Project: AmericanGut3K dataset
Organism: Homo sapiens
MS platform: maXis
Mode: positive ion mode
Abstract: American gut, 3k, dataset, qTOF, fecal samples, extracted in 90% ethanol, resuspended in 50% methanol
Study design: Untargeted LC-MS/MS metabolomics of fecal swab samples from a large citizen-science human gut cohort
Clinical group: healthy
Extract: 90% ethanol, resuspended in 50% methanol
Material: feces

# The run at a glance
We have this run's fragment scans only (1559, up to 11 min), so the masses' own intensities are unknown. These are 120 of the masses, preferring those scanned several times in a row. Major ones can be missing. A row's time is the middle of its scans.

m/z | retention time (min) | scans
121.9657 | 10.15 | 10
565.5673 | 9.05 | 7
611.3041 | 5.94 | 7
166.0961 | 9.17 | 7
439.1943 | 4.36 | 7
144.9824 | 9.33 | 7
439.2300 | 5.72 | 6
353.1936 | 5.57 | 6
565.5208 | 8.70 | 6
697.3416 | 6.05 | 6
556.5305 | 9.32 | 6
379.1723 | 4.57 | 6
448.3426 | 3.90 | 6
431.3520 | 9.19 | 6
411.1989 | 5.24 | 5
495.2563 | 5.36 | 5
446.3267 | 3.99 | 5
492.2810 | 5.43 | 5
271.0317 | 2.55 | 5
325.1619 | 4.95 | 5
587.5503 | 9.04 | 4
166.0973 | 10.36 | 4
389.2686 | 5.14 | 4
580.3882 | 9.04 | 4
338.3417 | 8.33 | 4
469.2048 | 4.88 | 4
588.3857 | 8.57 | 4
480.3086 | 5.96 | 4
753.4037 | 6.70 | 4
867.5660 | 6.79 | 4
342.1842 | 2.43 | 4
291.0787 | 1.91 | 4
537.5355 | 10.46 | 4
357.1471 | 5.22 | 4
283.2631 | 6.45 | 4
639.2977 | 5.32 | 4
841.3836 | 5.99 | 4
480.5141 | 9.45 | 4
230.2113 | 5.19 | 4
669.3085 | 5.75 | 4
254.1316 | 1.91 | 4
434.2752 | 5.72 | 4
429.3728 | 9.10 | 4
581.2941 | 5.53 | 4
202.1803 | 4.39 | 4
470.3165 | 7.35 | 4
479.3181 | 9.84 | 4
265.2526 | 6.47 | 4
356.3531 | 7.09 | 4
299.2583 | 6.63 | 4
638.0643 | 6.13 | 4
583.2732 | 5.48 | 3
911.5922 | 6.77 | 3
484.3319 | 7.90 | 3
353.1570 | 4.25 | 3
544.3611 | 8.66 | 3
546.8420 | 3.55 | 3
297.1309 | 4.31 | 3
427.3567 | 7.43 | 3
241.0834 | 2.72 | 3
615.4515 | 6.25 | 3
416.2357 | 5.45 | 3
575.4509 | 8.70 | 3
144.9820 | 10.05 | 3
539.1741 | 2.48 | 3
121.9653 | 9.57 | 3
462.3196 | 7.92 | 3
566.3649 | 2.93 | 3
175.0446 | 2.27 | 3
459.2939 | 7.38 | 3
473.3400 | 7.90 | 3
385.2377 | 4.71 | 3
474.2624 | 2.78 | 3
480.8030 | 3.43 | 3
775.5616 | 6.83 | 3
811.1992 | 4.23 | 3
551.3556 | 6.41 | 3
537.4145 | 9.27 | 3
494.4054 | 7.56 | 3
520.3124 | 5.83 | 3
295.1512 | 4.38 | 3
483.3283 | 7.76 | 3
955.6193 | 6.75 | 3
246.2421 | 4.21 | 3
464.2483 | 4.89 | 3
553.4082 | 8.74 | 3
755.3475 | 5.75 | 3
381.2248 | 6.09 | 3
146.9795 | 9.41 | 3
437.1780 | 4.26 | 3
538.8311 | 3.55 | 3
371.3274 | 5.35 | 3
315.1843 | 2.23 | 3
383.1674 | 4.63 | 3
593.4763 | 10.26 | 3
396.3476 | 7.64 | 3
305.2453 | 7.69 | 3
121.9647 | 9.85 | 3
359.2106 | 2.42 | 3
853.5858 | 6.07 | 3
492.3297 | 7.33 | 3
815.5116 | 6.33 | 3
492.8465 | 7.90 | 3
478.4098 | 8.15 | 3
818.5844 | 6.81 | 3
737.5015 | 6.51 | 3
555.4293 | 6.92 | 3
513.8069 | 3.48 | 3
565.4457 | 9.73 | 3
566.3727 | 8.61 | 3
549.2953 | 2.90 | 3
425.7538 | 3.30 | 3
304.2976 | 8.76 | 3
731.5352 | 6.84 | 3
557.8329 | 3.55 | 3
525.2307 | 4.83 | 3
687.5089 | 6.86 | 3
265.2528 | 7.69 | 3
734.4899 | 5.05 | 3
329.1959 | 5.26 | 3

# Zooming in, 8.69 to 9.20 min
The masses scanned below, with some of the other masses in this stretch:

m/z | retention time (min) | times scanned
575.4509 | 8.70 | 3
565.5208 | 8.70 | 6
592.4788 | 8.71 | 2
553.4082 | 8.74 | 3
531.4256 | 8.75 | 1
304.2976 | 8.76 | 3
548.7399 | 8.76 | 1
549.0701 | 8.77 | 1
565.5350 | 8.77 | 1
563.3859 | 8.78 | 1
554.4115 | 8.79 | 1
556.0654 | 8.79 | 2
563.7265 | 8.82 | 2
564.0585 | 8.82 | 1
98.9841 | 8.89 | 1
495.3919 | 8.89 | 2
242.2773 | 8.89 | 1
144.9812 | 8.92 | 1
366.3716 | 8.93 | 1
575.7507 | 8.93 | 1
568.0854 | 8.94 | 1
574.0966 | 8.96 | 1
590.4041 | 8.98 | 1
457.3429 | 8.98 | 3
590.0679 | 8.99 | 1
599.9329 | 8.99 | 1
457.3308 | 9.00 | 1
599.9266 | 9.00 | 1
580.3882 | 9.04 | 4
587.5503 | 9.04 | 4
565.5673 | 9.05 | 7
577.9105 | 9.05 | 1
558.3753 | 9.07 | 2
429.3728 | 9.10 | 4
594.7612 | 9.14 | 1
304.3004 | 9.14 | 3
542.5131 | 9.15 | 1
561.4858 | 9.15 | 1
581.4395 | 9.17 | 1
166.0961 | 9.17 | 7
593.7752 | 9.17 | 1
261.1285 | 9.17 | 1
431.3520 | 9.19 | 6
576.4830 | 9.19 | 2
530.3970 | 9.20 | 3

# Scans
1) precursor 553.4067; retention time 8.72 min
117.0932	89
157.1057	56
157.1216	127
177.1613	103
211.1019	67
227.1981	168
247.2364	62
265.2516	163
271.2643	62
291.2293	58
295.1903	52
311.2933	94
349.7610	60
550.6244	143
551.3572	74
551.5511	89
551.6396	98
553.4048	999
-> Best ion formula, uncertain: C30H58NaO7+. This ion alone may not settle the call.

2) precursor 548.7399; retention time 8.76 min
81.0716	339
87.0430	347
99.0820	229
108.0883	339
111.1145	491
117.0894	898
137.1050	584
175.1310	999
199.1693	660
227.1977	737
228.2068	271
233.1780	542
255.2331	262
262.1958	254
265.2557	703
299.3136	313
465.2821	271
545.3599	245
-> Low-mass fragments fit 87.0430 C4H7O2+. No confident formula. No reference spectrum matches.

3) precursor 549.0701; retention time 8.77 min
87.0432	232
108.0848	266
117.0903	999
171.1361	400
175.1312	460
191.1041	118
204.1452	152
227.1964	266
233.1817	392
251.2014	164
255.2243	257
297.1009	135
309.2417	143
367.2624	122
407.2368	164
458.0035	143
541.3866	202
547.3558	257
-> Mass differences fit C3H9NO2 to 458.0035. Low-mass fragments fit 87.0432 C4H7O2+. No confident formula. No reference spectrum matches.

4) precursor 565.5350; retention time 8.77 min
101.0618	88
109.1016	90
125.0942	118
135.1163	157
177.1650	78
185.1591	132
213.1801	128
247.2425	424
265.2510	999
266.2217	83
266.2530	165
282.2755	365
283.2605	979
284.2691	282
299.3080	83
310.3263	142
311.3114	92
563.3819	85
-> Low-mass fragments fit 135.1163 C10H15+, 109.1016 C8H13+. No confident formula. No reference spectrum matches.

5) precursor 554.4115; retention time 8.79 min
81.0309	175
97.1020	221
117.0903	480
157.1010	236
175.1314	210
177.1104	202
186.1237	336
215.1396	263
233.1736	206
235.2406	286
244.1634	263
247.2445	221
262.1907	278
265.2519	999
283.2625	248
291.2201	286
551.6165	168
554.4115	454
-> Low-mass fragments fit 157.1010 C12H13+, 97.1020 C7H13+. No confident formula. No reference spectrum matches.

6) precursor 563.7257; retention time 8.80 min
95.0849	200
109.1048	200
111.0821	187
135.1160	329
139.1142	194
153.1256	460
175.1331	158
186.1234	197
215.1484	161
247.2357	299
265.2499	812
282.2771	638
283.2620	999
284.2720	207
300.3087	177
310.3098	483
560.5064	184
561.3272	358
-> Low-mass fragments fit 135.1160 C10H15+, 95.0849 C7H11+. No confident formula. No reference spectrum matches.

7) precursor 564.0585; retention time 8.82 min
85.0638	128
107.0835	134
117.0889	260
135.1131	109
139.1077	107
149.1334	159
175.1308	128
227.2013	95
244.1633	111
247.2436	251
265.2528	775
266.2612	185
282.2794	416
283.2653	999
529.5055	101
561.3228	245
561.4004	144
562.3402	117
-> No confident formula. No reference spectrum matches.

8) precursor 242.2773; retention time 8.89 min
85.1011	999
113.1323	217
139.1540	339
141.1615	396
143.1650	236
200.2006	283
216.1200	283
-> No confident formula. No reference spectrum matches.

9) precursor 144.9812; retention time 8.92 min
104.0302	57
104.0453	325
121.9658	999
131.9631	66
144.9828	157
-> Reads as inorganic or metal-containing ion. Confidence 0.80.

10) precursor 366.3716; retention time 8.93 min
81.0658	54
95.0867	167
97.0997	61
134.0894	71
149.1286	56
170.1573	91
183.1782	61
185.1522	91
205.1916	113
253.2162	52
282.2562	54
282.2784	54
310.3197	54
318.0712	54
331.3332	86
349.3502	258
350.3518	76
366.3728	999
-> Best ion formula, uncertain: C24H48NO+.

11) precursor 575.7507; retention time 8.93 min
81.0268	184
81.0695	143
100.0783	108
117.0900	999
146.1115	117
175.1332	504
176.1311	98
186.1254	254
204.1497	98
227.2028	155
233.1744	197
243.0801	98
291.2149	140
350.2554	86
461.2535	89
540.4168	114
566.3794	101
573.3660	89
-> Low-mass fragments fit 81.0695 C6H9+. No confident formula. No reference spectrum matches.

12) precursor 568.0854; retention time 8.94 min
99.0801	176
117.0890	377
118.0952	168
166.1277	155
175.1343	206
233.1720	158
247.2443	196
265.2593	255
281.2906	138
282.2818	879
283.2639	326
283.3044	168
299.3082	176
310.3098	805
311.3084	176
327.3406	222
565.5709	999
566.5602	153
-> No confident formula. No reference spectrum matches.

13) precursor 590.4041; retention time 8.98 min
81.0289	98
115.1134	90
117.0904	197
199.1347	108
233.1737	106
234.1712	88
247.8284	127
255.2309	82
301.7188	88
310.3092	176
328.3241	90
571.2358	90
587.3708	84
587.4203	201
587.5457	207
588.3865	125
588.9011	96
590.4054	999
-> Best ion formula, uncertain: C32H57NNaO7+. This ion alone may not settle the call.

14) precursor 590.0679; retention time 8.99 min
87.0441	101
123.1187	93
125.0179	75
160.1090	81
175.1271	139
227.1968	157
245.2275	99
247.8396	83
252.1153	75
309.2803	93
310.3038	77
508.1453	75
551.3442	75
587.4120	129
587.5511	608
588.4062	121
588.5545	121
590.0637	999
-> Reads as inorganic or metal-containing ion. A better scan would help confirm this. Confidence 0.74.

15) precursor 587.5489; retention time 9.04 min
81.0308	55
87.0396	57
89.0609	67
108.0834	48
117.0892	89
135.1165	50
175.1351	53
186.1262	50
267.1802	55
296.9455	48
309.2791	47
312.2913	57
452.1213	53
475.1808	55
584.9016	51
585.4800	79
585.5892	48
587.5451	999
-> Best ion formula, uncertain: C36H72N2NaO2+. This ion alone may not settle the call.

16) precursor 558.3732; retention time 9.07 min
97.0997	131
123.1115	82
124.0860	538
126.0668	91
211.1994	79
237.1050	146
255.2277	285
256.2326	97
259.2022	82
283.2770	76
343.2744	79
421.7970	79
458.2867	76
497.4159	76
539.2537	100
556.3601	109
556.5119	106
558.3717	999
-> Low-mass fragments fit 124.0860 C6H10N3+. No confident formula. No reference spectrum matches.

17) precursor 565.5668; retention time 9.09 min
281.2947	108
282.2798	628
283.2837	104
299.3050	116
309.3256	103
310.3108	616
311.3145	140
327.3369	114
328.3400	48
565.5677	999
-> [M+H]+ of C36H72N2O2; probably N-[2-(hexadecanoylamino)ethyl]octadecanamide, CCCCCCCCCCCCCCCCCC(=O)NCCNC(=O)CCCCCCCCCCCCCCC or a near isomer. Confidence 0.73.
Peak assignments: 565.5677 = precursor; 327.3369 = C20H43N2O+; 310.3108 = C20H40NO+; 309.3256 = C20H41N2+; 299.3050 = C18H39N2O+; 282.2798 = C18H36NO+; 281.2947 = C18H37N2+

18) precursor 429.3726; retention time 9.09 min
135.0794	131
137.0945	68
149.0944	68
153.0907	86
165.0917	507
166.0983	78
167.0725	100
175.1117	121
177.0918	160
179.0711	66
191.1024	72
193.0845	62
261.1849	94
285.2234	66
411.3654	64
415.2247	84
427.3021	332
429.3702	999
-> The ion is C29H49O2+.

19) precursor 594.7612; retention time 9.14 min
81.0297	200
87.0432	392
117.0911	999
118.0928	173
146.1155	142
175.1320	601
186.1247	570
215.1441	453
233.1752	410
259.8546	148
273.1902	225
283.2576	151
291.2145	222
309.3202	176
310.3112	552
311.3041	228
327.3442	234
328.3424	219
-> Low-mass fragments fit 117.0911 C6H13O2+, 87.0432 C4H7O2+. No confident formula. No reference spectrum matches.

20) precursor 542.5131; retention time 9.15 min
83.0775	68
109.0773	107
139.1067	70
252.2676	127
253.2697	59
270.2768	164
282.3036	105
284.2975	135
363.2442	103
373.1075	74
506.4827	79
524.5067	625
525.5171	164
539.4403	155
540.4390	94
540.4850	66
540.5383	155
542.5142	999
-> The ion is C33H68NO4+.

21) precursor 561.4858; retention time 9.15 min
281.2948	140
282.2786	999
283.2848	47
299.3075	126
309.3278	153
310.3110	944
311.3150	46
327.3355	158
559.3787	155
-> Best ion formula, uncertain: C36H65O4+. A better scan would help confirm this. Some main peaks are unassigned, so the spectrum may be mixed.

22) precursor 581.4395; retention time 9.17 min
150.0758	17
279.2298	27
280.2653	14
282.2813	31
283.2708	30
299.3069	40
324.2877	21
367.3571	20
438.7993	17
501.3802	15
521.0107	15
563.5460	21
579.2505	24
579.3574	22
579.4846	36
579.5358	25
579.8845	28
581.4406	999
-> Best ion formula, uncertain: C32H62NaO7+. A better scan would help confirm this.

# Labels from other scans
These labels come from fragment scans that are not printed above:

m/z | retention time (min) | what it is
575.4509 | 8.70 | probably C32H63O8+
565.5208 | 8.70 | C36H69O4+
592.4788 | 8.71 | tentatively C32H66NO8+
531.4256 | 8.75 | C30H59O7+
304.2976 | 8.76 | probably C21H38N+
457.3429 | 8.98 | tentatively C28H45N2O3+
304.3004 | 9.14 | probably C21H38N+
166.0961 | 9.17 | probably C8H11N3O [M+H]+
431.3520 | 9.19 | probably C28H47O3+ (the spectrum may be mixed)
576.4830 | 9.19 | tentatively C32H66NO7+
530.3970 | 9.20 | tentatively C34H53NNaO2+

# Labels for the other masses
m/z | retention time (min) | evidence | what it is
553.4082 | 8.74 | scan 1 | tentatively C30H58NaO7+
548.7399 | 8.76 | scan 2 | unknown
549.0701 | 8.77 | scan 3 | unknown
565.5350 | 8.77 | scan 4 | unknown
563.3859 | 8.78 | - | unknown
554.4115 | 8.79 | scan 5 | unknown
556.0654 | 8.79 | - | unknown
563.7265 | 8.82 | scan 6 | unknown
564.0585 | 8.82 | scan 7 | unknown
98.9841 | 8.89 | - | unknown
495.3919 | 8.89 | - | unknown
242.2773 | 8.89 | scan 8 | unknown
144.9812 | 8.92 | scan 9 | probably an inorganic or metal-containing ion
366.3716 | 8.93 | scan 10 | tentatively C24H48NO+
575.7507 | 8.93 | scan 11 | unknown
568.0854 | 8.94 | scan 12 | unknown
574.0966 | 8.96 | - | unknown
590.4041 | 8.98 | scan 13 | tentatively C32H57NNaO7+
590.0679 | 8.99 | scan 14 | probably an inorganic or metal-containing ion
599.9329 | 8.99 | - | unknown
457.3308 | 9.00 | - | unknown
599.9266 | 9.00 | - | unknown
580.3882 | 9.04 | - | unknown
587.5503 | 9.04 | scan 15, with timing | probably [M+Na]+ of the molecule that gives 565.5673 (likely N-[2-(hexadecanoylamino)ethyl]octadecanamide or an isomer), usually a lab contaminant
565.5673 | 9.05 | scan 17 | likely N-[2-(hexadecanoylamino)ethyl]octadecanamide or an isomer, C36H72N2O2 [M+H]+, usually a lab contaminant
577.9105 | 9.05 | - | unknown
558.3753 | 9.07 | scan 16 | unknown
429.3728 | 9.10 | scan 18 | probably C29H49O2+
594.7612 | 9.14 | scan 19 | unknown
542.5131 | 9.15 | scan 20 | probably C33H68NO4+
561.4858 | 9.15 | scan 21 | tentatively C36H65O4+ (the spectrum may be mixed)
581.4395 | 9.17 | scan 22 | tentatively C32H62NaO7+
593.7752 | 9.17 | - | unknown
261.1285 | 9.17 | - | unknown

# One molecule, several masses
- At 9.05 min, 2 masses probably come from one molecule, likely N-[2-(hexadecanoylamino)ethyl]octadecanamide or an isomer (C36H72N2O2), usually a lab contaminant: 565.5673 [M+H]+ and 587.5503 [M+Na]+.